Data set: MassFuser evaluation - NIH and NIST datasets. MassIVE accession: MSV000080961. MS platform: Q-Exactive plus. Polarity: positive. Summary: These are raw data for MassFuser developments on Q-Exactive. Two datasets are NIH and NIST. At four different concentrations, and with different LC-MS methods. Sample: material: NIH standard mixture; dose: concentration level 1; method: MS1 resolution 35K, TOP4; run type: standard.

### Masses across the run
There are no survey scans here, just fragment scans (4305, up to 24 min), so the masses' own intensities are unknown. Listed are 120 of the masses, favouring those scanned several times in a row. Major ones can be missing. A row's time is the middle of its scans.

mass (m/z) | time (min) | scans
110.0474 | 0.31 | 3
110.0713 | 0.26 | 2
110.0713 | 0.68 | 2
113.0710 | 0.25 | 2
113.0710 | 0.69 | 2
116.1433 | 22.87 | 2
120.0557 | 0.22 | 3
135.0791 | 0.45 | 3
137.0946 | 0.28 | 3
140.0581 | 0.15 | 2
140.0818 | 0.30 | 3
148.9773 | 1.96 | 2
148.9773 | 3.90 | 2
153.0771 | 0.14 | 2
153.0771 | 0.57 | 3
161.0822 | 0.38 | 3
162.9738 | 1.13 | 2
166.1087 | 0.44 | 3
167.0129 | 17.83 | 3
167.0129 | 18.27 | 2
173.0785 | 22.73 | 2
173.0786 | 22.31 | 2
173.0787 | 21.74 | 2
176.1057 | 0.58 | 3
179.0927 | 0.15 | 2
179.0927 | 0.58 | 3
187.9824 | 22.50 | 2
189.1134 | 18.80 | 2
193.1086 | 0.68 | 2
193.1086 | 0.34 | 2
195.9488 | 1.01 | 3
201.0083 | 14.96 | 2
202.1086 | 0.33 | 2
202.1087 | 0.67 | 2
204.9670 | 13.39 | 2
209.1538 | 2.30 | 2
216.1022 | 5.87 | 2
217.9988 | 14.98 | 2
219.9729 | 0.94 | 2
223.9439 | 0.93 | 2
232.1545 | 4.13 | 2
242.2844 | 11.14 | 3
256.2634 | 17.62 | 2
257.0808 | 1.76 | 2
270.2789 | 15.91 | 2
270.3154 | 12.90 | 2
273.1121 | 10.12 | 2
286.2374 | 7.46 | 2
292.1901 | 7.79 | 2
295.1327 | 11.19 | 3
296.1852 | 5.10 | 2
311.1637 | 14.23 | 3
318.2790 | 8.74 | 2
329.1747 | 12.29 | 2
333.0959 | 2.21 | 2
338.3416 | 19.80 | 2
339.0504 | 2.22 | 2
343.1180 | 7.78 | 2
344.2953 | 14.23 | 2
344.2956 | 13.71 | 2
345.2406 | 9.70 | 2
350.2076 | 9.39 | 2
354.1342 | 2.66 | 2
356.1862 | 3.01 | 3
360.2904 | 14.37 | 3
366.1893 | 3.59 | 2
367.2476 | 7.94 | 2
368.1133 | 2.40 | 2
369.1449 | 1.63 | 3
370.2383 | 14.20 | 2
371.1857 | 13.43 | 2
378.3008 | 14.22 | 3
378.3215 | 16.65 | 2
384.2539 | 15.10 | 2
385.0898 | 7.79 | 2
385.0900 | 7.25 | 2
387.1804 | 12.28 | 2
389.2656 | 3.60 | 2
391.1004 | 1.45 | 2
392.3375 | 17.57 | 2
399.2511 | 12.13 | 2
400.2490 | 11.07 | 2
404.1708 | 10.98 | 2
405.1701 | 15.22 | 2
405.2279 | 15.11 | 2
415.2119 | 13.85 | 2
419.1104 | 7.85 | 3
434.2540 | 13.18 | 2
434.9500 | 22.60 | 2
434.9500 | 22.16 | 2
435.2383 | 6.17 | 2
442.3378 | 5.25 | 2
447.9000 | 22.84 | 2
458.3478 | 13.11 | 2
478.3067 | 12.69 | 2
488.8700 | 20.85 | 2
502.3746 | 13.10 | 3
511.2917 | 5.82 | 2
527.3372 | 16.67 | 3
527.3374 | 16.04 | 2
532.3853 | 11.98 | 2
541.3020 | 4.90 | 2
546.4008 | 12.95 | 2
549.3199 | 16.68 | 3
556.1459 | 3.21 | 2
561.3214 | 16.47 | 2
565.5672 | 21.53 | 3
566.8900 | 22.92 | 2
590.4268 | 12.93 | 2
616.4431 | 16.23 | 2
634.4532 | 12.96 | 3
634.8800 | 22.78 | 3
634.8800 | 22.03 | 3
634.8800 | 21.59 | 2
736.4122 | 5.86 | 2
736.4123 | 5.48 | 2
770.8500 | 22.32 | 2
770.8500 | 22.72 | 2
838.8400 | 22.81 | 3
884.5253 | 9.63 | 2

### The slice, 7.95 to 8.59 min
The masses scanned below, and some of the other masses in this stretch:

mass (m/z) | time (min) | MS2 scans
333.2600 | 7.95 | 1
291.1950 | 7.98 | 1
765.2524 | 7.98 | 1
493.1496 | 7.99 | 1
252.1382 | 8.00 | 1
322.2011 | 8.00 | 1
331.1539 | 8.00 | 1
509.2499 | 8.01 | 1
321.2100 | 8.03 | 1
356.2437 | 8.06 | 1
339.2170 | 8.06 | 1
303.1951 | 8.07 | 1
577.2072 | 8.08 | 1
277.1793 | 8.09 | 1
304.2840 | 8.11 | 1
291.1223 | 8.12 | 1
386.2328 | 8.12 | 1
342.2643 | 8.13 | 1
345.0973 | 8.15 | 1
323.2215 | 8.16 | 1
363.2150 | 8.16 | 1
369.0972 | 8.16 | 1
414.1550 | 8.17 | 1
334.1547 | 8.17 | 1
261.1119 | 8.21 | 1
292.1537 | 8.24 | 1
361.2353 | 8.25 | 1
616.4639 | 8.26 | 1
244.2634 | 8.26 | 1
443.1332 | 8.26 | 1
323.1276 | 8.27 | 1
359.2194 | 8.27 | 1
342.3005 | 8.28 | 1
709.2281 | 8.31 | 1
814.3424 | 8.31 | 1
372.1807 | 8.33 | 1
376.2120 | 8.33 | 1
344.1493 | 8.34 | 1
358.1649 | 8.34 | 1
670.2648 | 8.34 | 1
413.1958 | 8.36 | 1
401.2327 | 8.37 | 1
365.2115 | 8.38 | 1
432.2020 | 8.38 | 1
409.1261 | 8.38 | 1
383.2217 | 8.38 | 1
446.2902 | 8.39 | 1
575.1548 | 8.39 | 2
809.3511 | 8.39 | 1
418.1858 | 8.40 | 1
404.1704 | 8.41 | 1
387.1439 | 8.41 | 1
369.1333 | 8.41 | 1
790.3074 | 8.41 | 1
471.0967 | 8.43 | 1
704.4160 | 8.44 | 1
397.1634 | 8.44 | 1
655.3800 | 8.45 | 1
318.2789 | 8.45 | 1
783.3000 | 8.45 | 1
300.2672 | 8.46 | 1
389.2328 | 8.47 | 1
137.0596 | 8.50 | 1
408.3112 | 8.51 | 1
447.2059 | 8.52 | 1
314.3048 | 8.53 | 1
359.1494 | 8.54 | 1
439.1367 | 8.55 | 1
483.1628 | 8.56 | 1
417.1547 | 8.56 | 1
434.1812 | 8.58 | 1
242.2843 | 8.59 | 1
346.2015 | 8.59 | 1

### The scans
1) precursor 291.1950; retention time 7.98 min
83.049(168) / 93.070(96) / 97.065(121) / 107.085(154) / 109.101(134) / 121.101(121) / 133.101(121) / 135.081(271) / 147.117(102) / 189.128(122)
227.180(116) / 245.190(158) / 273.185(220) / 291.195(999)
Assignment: Composition C18H27O3+; not identified further.
Chance of each structure for C18H26O3 [M+H]+: 15,16-bisnor-13-oxo-8(17),11Elabdadien-19-oic acid, C=C1CCC2C(C)(C(=O)O)CCCC2(C)C1C=CC(C)=O: 10%; none of these: 90%
Fragment ions: 83.049 = C5H7O+; 93.070 = C7H9+ loss of C11H18O3; 97.065 = C6H9O+ loss of C12H18O2; 107.085 = C8H11+ loss of C10H16O3; 109.101 = C8H13+ loss of C10H14O3; 121.101 = C9H13+ loss of C9H14O3; 133.101 = C10H13+ loss of C8H14O3; 135.081 = C9H11O+ loss of C9H16O2; 147.117 = C11H15+ loss of C7H12O3; 189.128 = C13H17O+ loss of C5H10O2; 227.180 = C17H23+ loss of CH2O2 + H2O; 245.190 = C17H25O+ loss of CH2O2; 273.185 = C18H25O2+ loss of H2O; 291.195 = C18H27O3+ precursor

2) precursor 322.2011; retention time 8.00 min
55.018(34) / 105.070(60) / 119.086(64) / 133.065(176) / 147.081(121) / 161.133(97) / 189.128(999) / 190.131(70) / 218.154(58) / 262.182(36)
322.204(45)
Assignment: Composition C18H28NO4+; not identified further.
Fragment ions: 105.070 = C8H9+; 119.086 = C9H11+; 133.065 = C9H9O+ loss of C9H19NO3; 147.081 = C10H11O+ loss of C8H17NO3; 161.133 = C12H17+ loss of C6H11NO4; 189.128 = C13H17O+ loss of C5H11NO3; 218.154 = C14H20NO+ loss of C4H8O3; 322.204 = C18H28NO4+ precursor

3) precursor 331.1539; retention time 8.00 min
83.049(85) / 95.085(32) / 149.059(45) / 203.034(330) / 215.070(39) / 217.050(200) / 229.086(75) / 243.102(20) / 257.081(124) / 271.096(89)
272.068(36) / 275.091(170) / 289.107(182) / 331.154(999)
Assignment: Ion C19H23O5+, likely [M+H]+ of C19H22O5; structure open.
Fragment ions: 83.049 = C5H7O+; 95.085 = C7H11+; 149.059 = C9H9O2+ loss of C10H14O3; 203.034 = C11H7O4+ loss of C8H16O; 215.070 = C13H11O3+ loss of C6H12O2; 217.050 = C12H9O4+ loss of C7H14O; 229.086 = C14H13O3+ loss of C5H10O2; 243.102 = C15H15O3+ loss of C4H8O2; 257.081 = C15H13O4+ loss of C4H10O; 271.096 = C16H15O4+ loss of C3H8O; 275.091 = C15H15O5+ loss of C4H8; 289.107 = C16H17O5+ loss of C3H6; 331.154 = C19H23O5+ precursor

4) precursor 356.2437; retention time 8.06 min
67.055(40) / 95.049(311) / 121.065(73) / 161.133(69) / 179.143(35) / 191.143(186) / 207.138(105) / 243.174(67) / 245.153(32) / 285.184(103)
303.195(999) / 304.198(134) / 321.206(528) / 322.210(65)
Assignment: Composition C19H34NO5+; not identified further.
Fragment ions: 67.055 = C5H7+; 95.049 = C6H7O+; 121.065 = C8H9O+; 161.133 = C12H17+ loss of C7H17NO5; 191.143 = C13H19O+ loss of C6H15NO4; 207.138 = C13H19O2+ loss of C6H15NO3; 243.174 = C17H23O+; 285.184 = C19H25O2+; 303.195 = C19H27O3+ loss of 2 H2O + NH3; 321.206 = C19H29O4+ loss of H2O + NH3

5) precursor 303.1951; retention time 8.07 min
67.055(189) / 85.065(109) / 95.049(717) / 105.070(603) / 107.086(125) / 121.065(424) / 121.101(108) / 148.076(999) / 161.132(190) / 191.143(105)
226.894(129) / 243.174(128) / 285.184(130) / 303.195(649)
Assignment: Composition C19H27O3+; not identified further.
Fragment ions: 67.055 = C5H7+; 85.065 = C5H9O+; 95.049 = C6H7O+; 105.070 = C8H9+ loss of C11H18O3; 107.086 = C8H11+ loss of C11H16O3; 121.065 = C8H9O+ loss of C11H18O2; 121.101 = C9H13+ loss of C10H14O3; 161.132 = C12H17+ loss of C7H10O3; 191.143 = C13H19O+ loss of C6H8O2; 243.174 = C17H23O+ loss of C2H4O2; 285.184 = C19H25O2+ loss of H2O; 303.195 = C19H27O3+ precursor

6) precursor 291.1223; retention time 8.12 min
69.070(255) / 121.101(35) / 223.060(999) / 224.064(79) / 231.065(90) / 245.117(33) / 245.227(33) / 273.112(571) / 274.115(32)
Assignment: Ion C16H19O5+, likely [M+H]+ of C16H18O5; structure open.
Fragment ions: 69.070 = C5H9+; 223.060 = C11H11O5+ loss of C5H8; 231.065 = C13H11O4+ loss of C3H8O; 273.112 = C16H17O4+ loss of H2O

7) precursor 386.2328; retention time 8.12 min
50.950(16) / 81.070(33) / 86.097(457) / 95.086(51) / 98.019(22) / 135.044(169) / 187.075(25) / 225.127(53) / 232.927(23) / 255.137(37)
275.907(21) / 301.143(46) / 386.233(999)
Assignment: Best ion formula, uncertain: C23H32NO4+.
Fragment ions: 81.070 = C6H9+; 86.097 = C5H12N+; 95.086 = C7H11+; 135.044 = C8H7O2+; 187.075 = C12H11O2+ loss of C11H21NO2; 225.127 = C16H17O+ loss of C7H15NO3; 301.143 = C18H21O4+ loss of C5H11N; 386.233 = C23H32NO4+ precursor

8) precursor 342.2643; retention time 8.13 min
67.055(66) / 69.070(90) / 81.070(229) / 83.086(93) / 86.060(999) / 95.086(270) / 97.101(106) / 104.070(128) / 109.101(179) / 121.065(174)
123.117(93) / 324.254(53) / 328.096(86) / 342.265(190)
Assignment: Best ion formula, uncertain: C19H36NO4+.
Fragment ions: 67.055 = C5H7+; 69.070 = C5H9+; 81.070 = C6H9+; 83.086 = C6H11+; 86.060 = C4H8NO+; 95.086 = C7H11+; 97.101 = C7H13+; 104.070 = C4H10NO2+; 109.101 = C8H13+; 121.065 = C8H9O+; 123.117 = C9H15+; 324.254 = C19H34NO3+ loss of H2O; 342.265 = C19H36NO4+ precursor

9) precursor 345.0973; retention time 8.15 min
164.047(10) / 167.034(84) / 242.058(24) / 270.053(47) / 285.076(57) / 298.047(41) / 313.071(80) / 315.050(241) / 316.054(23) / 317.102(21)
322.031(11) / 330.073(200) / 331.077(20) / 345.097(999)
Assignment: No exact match. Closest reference: malvidin, COc1cc(-c2[o+]c3cc(O)cc(O)c3cc2O)cc(OC)c1O ([M]+ 331.0812), shifted by +14.0157 (+CH2). (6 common, 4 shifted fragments) That gives C18H17O7+. The scaffold is a hypothesis.
Fragment ions: 242.058 = C14H10O4+•; 270.053 = C15H10O5+•; 285.076 = C16H13O5+ loss of C2H4O2; 298.047 = C16H10O6+•; 313.071 = C17H13O6+ loss of CH4O; 315.050 = C16H11O7+ loss of C2H6; 330.073 = C17H14O7+•; 345.097 = C18H17O7+ precursor

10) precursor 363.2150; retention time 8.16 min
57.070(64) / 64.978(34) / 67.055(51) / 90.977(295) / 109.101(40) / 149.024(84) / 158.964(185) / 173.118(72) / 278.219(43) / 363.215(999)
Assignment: By mass alone: 173.118 C9H17O3+, 109.101 C8H13+, 67.055 C5H7+, 57.070 C4H9+.

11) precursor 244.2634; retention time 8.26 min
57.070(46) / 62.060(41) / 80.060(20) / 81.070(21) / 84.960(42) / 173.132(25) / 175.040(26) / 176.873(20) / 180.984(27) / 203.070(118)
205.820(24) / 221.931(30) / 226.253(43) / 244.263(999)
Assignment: Best ion formula, uncertain: C15H34NO+.

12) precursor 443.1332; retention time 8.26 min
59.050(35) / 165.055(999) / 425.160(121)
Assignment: Candidate ion formulas, none certain: C23H23O9+ 0.58. If right, neutral C23H22O9, [M+H]+.

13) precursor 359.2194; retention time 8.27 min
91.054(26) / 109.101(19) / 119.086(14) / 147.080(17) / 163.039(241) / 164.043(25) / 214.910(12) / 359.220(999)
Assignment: Ion C20H32NaO4+, likely [M+Na]+ of C20H32O4; structure open.
Fragment ions: 91.054 = C7H7+; 109.101 = C8H13+; 119.086 = C9H11+; 147.080 = C10H11O+; 163.039 = C9H7O3+; 359.220 = C20H32NaO4+ precursor

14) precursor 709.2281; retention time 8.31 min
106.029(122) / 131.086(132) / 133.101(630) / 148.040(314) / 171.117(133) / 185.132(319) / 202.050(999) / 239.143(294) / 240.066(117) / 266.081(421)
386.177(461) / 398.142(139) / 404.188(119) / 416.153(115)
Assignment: By mass alone: 171.117 C13H15+, 133.101 C10H13+, 131.086 C10H11+.

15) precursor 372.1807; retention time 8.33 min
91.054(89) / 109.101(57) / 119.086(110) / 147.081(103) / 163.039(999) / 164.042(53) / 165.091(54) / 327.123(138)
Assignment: Composition C21H26NO5+; not identified further. Likely class: Coumarins and derivatives.
Fragment ions: 91.054 = C7H7+; 109.101 = C8H13+; 119.086 = C9H11+; 147.081 = C10H11O+; 163.039 = C9H7O3+; 165.091 = C10H13O2+; 327.123 = C19H19O5+ loss of C2H7N

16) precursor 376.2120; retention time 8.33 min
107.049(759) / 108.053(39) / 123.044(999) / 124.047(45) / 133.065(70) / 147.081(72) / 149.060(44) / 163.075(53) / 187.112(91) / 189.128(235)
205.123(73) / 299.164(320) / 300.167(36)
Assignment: Ion C21H30NO5+, likely [M+NH4]+ of C21H26O5; structure open. Likely class: Diarylheptanoids.
Chance of each structure for C21H26O5 [M+NH4]+: CC(=O)OC(CCCCc1ccc(O)cc1)CCc1ccc(O)c(O)c1: 47%; CC(=O)OC(CCCCc1ccc(O)c(O)c1)CCc1ccc(O)cc1: 10%; none of these: 43%
Fragment ions: 107.049 = C7H7O+; 123.044 = C7H7O2+; 133.065 = C9H9O+; 147.081 = C10H11O+; 149.060 = C9H9O2+; 163.075 = C10H11O2+; 187.112 = C13H15O+ loss of C8H15NO4; 189.128 = C13H17O+ loss of C8H13NO4; 205.123 = C13H17O2+ loss of C8H13NO3; 299.164 = C19H23O3+ loss of C2H7NO2

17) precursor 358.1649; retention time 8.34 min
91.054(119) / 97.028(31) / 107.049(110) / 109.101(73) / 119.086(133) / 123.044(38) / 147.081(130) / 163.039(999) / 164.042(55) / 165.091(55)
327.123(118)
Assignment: Best ion formula, uncertain: C20H24NO5+.
Fragment ions: 91.054 = C7H7+; 107.049 = C7H7O+; 109.101 = C8H13+; 119.086 = C9H11+; 147.081 = C10H11O+; 163.039 = C9H7O3+ loss of C11H17NO2; 165.091 = C10H13O2+ loss of C10H11NO3; 327.123 = C19H19O5+ loss of CH5N

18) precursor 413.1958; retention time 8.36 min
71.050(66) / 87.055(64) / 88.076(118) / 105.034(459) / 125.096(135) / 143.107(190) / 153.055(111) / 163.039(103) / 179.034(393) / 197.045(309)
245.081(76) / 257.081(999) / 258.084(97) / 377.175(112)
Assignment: Composition C24H29O6+; not identified further.
Fragment ions: 71.050 = C4H7O+; 105.034 = C7H5O+; 125.096 = C8H13O+; 143.107 = C8H15O2+; 153.055 = C8H9O3+; 163.039 = C9H7O3+; 179.034 = C9H7O4+; 197.045 = C9H9O5+; 245.081 = C14H13O4+ loss of C10H16O2; 257.081 = C15H13O4+ loss of C9H16O2; 377.175 = C24H25O4+ loss of 2 H2O

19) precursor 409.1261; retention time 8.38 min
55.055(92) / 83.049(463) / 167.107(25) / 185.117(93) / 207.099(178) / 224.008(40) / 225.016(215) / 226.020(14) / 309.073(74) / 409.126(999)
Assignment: [M+Na]+ of [3-hydroxy-3-methyl-1-(7-oxofuro[3,2-g]chromen-9-yl)oxybutan-2-yl] (Z)-2-methylbut-2-enoate (C21H22O7); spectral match. CC=C(C)C(=O)OC(COc1c2occc2cc2ccc(=O)oc12)C(C)(C)O The isomer [3-hydroxy-2-methyl-4-(7-oxofuro[3,2-g]chromen-9-yl)oxybutan-2-yl] (Z)-2-methylbut-2-enoate (CC=C(C)C(=O)OC(C)(C)C(O)COc1c2occc2cc2ccc(=O)oc12) fits about as well.
Fragment ions: 55.055 = C4H7+; 83.049 = C5H7O+; 167.107 = C10H15O2+; 185.117 = C10H17O3+; 207.099 = C10H16NaO3+; 225.016 = C11H6NaO4+ loss of C10H16O3; 309.073 = C16H14NaO5+ loss of C5H8O2; 409.126 = C21H22NaO7+ precursor

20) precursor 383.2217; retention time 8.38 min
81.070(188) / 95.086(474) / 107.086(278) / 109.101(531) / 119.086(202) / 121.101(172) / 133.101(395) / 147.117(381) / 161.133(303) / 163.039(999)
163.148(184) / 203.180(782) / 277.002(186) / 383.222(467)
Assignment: C24H30O4, seen as [M+H]+. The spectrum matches 7-[(6-hydroxy-5,5,8a-trimethyl-2-methylidene-3,4,4a,6,7,8-hexahydro-1H-naphthalen-1-yl)methoxy]chromen-2-one, C=C1CCC2C(C)(C)C(O)CCC2(C)C1COc1ccc2ccc(=O)oc2c1 (MSI level 2). Alternative with the same formula: 7-[(6-hydroxy-2,5,5,8a-tetramethyl-1,4,4a,6,7,8-hexahydronaphthalen-1-yl)methoxy]chromen-2-one (CC1=CCC2C(C)(C)C(O)CCC2(C)C1COc1ccc2ccc(=O)oc2c1). Belongs to Coumarins and derivatives.
Fragment ions: 81.070 = C6H9+; 95.086 = C7H11+; 107.086 = C8H11+; 109.101 = C8H13+; 119.086 = C9H11+; 121.101 = C9H13+; 133.101 = C10H13+; 147.117 = C11H15+; 161.133 = C12H17+; 163.039 = C9H7O3+; 163.148 = C12H19+; 203.180 = C15H23+ loss of C9H8O4; 383.222 = C24H31O4+ precursor

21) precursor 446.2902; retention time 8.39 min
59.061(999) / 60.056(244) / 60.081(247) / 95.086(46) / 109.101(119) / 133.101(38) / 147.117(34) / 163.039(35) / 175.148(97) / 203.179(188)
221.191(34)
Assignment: By mass alone: 109.101 C8H13+, 60.081 C3H10N+, 59.061 C2H7N2+.

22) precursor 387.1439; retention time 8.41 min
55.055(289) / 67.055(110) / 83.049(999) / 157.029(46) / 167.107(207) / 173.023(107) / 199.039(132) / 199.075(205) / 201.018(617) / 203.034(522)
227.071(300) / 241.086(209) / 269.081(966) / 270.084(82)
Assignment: Appears at about the same time as scan 19, and together they fit one molecule, C21H22O7, as [M+Na]+ there and [M+H]+ here. Going by this scan only: CC=C(C)C(=O)OC(COc1c2occc2cc2ccc(=O)oc12)C(C)(C)O or a close isomer (C21H22O7, [M+H]+). Likely class: Coumarins and derivatives.
Chance of each structure for C21H22O7 [M+H]+: CC=C(C)C(=O)OC(COc1c2occc2cc2ccc(=O)oc12)C(C)(C)O: 27%; Heraclenol 2'-O-senecioate, CC(C)=CC(=O)OC(COc1c2occc2cc2ccc(=O)oc12)C(C)(C)O: 16%; CC=C(C)C(=O)OC(C)(C)C(O)COc1c2occc2cc2ccc(=O)oc12: 6%; none of these: 51%
Fragment ions: 55.055 = C4H7+; 67.055 = C5H7+; 83.049 = C5H7O+; 167.107 = C10H15O2+; 199.039 = C12H7O3+ loss of C9H16O4; 199.075 = C13H11O2+ loss of C8H12O5; 203.034 = C11H7O4+ loss of C10H16O3; 227.071 = C14H11O3+ loss of C7H12O4; 241.086 = C15H13O3+ loss of C6H10O4; 269.081 = C16H13O4+ loss of C5H10O3

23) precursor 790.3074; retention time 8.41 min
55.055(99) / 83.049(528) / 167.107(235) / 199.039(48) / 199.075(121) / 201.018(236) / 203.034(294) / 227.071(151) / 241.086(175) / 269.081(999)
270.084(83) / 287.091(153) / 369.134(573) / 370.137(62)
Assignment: Comes out with scan 19, and together they fit one molecule, C21H22O7, as [M+Na]+ there and [2M+NH4]+ here. That would make the ion C42H48NO14+.
Fragment ions: 55.055 = C4H7+; 83.049 = C5H7O+; 167.107 = C10H15O2+; 199.039 = C12H7O3+; 199.075 = C13H11O2+; 203.034 = C11H7O4+; 227.071 = C14H11O3+; 241.086 = C15H13O3+; 269.081 = C16H13O4+; 287.091 = C16H15O5+; 369.134 = C21H21O6+

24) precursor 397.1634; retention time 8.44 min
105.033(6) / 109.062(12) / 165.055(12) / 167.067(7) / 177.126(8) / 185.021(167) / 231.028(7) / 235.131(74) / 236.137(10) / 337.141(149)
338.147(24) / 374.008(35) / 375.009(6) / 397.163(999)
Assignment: Ion C21H26NaO6+, likely [M+Na]+ of C21H26O6; structure open. Likely class: Coumarins and derivatives.
Chance of each structure for C21H26O6 [M+Na]+: CC(=O)OC(C)(C)C(O)CCC(C)=CCOc1ccc2ccc(=O)oc2c1 (in silico): 10%; CC(=O)OC(CCC(C)=CCOc1ccc2ccc(=O)oc2c1)C(C)(C)O (in silico): 9%; none of these: 81%
Fragment ions: 109.062 = C5H10NaO+; 165.055 = C9H9O3+; 167.067 = C7H12NaO3+; 177.126 = C10H18NaO+; 185.021 = C9H6NaO3+; 231.028 = C12H7O5+ loss of C9H19NaO; 235.131 = C12H20NaO3+ loss of C9H6O3; 337.141 = C19H22NaO4+ loss of C2H4O2; 397.163 = C21H26NaO6+ precursor

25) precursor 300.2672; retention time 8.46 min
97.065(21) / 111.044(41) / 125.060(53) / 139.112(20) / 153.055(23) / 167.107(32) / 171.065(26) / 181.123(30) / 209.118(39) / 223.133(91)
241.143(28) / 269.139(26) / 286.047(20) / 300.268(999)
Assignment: By mass alone: 97.065 C6H9O+.

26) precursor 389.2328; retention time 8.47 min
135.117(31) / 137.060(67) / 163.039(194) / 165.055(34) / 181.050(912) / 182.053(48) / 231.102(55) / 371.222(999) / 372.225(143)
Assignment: Ion C23H33O5+, likely [M+H]+ of C23H32O5; structure open.
Chance of each structure for C23H32O5 [M+H]+: Myrothecisin D, CC1CCC2C(=CCC(O)C2(C)C)C1(C)Cc1c(O)cc(CO)c(C=O)c1O: 18%; Mer-NF5003E, CC1CCC2C(C)(C)C(O)CCC2(C)C12Cc1c(O)cc(CO)c(C=O)c1O2: 4%; none of these: 78%
Fragment ions: 137.060 = C8H9O2+; 163.039 = C9H7O3+; 181.050 = C9H9O4+; 231.102 = C14H15O3+ loss of C9H18O2; 371.222 = C23H31O4+ loss of H2O

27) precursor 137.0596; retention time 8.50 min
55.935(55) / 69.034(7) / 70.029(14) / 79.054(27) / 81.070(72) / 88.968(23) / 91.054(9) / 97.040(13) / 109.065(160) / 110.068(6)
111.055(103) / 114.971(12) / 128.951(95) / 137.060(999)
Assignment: Composition C8H9O2+; not identified further.

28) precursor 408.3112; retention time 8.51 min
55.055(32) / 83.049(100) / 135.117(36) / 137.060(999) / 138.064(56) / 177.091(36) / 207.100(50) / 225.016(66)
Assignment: Composition C24H42NO4+; not identified further.
Fragment ions: 83.049 = C5H7O+; 137.060 = C8H9O2+

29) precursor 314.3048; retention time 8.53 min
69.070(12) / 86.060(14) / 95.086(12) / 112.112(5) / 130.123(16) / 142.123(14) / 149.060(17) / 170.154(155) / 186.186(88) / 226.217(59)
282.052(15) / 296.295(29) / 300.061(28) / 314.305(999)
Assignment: Level 4: C19H39NO2 | [M+H]+.
Fragment ions: 69.070 = C5H9+; 86.060 = C4H8NO+; 95.086 = C7H11+; 130.123 = C7H16NO+ loss of C12H24O; 142.123 = C8H16NO+ loss of C11H24O; 170.154 = C10H20NO+ loss of C9H20O; 186.186 = C11H24NO+ loss of C8H16O; 226.217 = C14H28NO+ loss of C5H12O; 296.295 = C19H38NO+ loss of H2O; 314.305 = C19H40NO2+ precursor

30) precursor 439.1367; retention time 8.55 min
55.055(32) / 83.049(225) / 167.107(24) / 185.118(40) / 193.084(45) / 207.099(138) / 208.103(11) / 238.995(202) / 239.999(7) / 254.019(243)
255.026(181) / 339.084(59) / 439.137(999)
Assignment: Ion C22H24NaO8+, likely [M+Na]+ of C22H24O8; structure open. Likely class: Coumarins and derivatives.
Chance of each structure for C22H24O8 [M+Na]+: CC=C(C)C(=O)OC(COc1c2occc2c(OC)c2ccc(=O)oc12)C(C)(C)O: 27%; 7H-Furo[3,2-g][1]benzopyran, 2-butenoic acid deriv., CC=C(C)C(=O)OC(COc1c2ccoc2c(OC)c2oc(=O)ccc12)C(C)(C)O: 25%; none of these: 48%
Fragment ions: 55.055 = C4H7+; 83.049 = C5H7O+; 167.107 = C10H15O2+; 185.118 = C10H17O3+; 193.084 = C9H14NaO3+; 207.099 = C10H16NaO3+; 254.019 = C12H7NaO5+•; 255.026 = C12H8NaO5+ loss of C10H16O3; 339.084 = C17H16NaO6+ loss of C5H8O2; 439.137 = C22H24NaO8+ precursor

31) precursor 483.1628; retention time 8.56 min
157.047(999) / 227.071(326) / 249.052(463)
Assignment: Ion C24H28NaO9+, likely [M+Na]+ of C24H28O9; structure open. Likely class: Coumarins and derivatives.
Fragment ions: 157.047 = C5H10NaO4+; 227.071 = C14H11O3+; 249.052 = C14H10NaO3+

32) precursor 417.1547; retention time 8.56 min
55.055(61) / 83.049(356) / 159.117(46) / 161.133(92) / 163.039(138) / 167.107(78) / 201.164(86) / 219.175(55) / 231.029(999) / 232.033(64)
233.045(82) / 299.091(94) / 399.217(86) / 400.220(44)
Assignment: Comes out with scan 30, and together they fit one molecule, C22H24O8, as [M+Na]+ there and [M+H]+ here. Level 3: C22H24O8 | [M+H]+ | [3-hydroxy-1-(4-methoxy-7-oxofuro[3,2-g]chromen-9-yl)oxy-3-methylbutan-2-yl] (E)-2-methylbut-2-enoate or isomer | CC=C(C)C(=O)OC(COc1c2occc2c(OC)c2ccc(=O)oc12)C(C)(C)O.
Fragment ions: 55.055 = C4H7+; 83.049 = C5H7O+; 167.107 = C10H15O2+; 231.029 = C12H7O5+ loss of C10H18O3; 233.045 = C12H9O5+ loss of C10H16O3; 299.091 = C17H15O5+ loss of C5H10O3

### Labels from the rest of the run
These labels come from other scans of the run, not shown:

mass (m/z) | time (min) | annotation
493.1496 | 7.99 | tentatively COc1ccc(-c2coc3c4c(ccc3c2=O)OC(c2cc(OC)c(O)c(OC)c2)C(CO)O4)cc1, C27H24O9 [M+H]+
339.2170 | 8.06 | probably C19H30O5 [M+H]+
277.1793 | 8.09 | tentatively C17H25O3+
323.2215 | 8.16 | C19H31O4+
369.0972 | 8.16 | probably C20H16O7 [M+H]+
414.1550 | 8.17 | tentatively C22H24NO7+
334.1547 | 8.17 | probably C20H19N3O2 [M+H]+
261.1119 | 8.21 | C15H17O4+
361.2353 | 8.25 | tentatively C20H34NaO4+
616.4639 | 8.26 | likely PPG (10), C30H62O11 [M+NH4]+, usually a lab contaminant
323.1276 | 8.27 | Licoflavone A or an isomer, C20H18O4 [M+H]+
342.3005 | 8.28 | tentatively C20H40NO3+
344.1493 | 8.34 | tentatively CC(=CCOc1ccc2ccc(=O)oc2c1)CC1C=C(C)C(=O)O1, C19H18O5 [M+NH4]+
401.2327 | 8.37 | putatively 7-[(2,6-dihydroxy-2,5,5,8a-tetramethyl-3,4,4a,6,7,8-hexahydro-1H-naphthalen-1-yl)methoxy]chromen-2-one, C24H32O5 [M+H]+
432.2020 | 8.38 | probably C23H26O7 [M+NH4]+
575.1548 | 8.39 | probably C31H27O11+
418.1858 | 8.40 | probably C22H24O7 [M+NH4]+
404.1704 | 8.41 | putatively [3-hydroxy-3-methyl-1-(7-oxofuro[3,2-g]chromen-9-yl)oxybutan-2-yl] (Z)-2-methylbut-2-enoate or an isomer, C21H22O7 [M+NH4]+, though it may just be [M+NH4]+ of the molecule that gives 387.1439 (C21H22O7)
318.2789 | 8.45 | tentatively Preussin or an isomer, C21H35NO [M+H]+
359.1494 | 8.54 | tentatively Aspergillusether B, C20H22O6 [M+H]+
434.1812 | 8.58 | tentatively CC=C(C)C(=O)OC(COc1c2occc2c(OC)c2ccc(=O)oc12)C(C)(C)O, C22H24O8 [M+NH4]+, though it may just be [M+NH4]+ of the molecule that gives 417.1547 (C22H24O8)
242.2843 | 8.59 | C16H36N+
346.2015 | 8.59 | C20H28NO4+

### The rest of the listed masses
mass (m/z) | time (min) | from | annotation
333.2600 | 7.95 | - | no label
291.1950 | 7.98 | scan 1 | C18H27O3+
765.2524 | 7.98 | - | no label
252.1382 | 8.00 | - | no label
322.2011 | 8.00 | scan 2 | C18H28NO4+
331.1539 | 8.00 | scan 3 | probably C19H22O5 [M+H]+
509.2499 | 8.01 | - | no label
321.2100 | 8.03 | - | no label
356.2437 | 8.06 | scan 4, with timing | probably [M+NH4]+ of the molecule that gives 339.2170 (C19H30O5)
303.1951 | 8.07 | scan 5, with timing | probably [M+H-2H2O]+ of the molecule that gives 339.2170 (C19H30O5)
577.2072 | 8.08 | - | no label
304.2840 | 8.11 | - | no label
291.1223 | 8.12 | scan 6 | probably C16H18O5 [M+H]+
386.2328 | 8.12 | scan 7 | tentatively C23H32NO4+
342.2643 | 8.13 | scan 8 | tentatively C19H36NO4+
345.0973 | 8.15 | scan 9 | C18H17O7+
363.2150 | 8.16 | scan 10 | no label
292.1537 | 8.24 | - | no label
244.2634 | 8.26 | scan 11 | tentatively C15H34NO+
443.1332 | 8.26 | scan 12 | no label
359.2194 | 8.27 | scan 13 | probably C20H32O4 [M+Na]+
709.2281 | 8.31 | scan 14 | no label
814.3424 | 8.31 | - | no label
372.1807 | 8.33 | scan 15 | C21H26NO5+
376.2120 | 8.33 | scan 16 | probably C21H26O5 [M+NH4]+
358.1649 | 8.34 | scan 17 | tentatively C20H24NO5+
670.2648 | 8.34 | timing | probably [2M+NH4]+ of the molecule that gives 344.1493 (tentatively CC(=CCOc1ccc2ccc(=O)oc2c1)CC1C=C(C)C(=O)O1)
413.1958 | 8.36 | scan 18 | C24H29O6+
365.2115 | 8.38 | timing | probably [M+H-H2O]+ of the molecule that gives 383.2217 (C24H30O4)
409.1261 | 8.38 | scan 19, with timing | putatively [3-hydroxy-3-methyl-1-(7-oxofuro[3,2-g]chromen-9-yl)oxybutan-2-yl] (Z)-2-methylbut-2-enoate or an isomer, C21H22O7 [M+Na]+, though it may just be [M+Na]+ of the molecule that gives 387.1439 (C21H22O7)
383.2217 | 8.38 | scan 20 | putatively 7-[(6-hydroxy-5,5,8a-trimethyl-2-methylidene-3,4,4a,6,7,8-hexahydro-1H-naphthalen-1-yl)methoxy]chromen-2-one or an isomer, C24H30O4 [M+H]+
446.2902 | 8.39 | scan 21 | no label
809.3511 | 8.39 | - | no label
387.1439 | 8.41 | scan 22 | CC=C(C)C(=O)OC(COc1c2occc2cc2ccc(=O)oc12)C(C)(C)O or an isomer, C21H22O7 [M+H]+
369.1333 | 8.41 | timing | probably [M+H-H2O]+ of the molecule that gives 387.1439 (C21H22O7)
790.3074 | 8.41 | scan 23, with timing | probably [2M+NH4]+ of the molecule that gives 387.1439 (C21H22O7)
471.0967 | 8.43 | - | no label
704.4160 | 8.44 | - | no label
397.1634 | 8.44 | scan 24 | probably C21H26O6 [M+Na]+
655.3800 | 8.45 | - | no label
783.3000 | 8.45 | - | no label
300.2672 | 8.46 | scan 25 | no label
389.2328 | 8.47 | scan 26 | probably C23H32O5 [M+H]+
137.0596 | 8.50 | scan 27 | probably C8H9O2+
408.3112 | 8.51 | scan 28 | C24H42NO4+
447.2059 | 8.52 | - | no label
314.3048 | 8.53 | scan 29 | probably C19H39NO2 [M+H]+
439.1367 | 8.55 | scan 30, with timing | probably [M+Na]+ of the molecule that gives 417.1547 (C22H24O8)
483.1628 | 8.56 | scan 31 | probably C24H28O9 [M+Na]+
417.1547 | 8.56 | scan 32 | tentatively [3-hydroxy-1-(4-methoxy-7-oxofuro[3,2-g]chromen-9-yl)oxy-3-methylbutan-2-yl] (E)-2-methylbut-2-enoate or an isomer, C22H24O8 [M+H]+

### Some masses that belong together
- At 8.06 min, 3 masses probably come from one molecule, C19H30O5: 339.2170 [M+H]+, 356.2437 [M+NH4]+ and 303.1951 [M+H-2H2O]+.
- At 8.34 min, 2 masses probably come from one molecule, tentatively CC(=CCOc1ccc2ccc(=O)oc2c1)CC1C=C(C)C(=O)O1 (C19H18O5): 344.1493 [M+NH4]+ and 670.2648 [2M+NH4]+.
- At 8.38 min, 2 masses probably come from one molecule, putatively 7-[(6-hydroxy-5,5,8a-trimethyl-2-methylidene-3,4,4a,6,7,8-hexahydro-1H-naphthalen-1-yl)methoxy]chromen-2-one or an isomer (C24H30O4): 383.2217 [M+H]+ and 365.2115 [M+H-H2O]+.
- At 8.41 min, 3 masses probably come from one molecule, CC=C(C)C(=O)OC(COc1c2occc2cc2ccc(=O)oc12)C(C)(C)O or an isomer (C21H22O7): 387.1439 [M+H]+, 369.1333 [M+H-H2O]+ and 790.3074 [2M+NH4]+.
- At 8.56 min, 2 masses probably come from one molecule, tentatively [3-hydroxy-1-(4-methoxy-7-oxofuro[3,2-g]chromen-9-yl)oxy-3-methylbutan-2-yl] (E)-2-methylbut-2-enoate or an isomer (C22H24O8): 417.1547 [M+H]+ and 439.1367 [M+Na]+.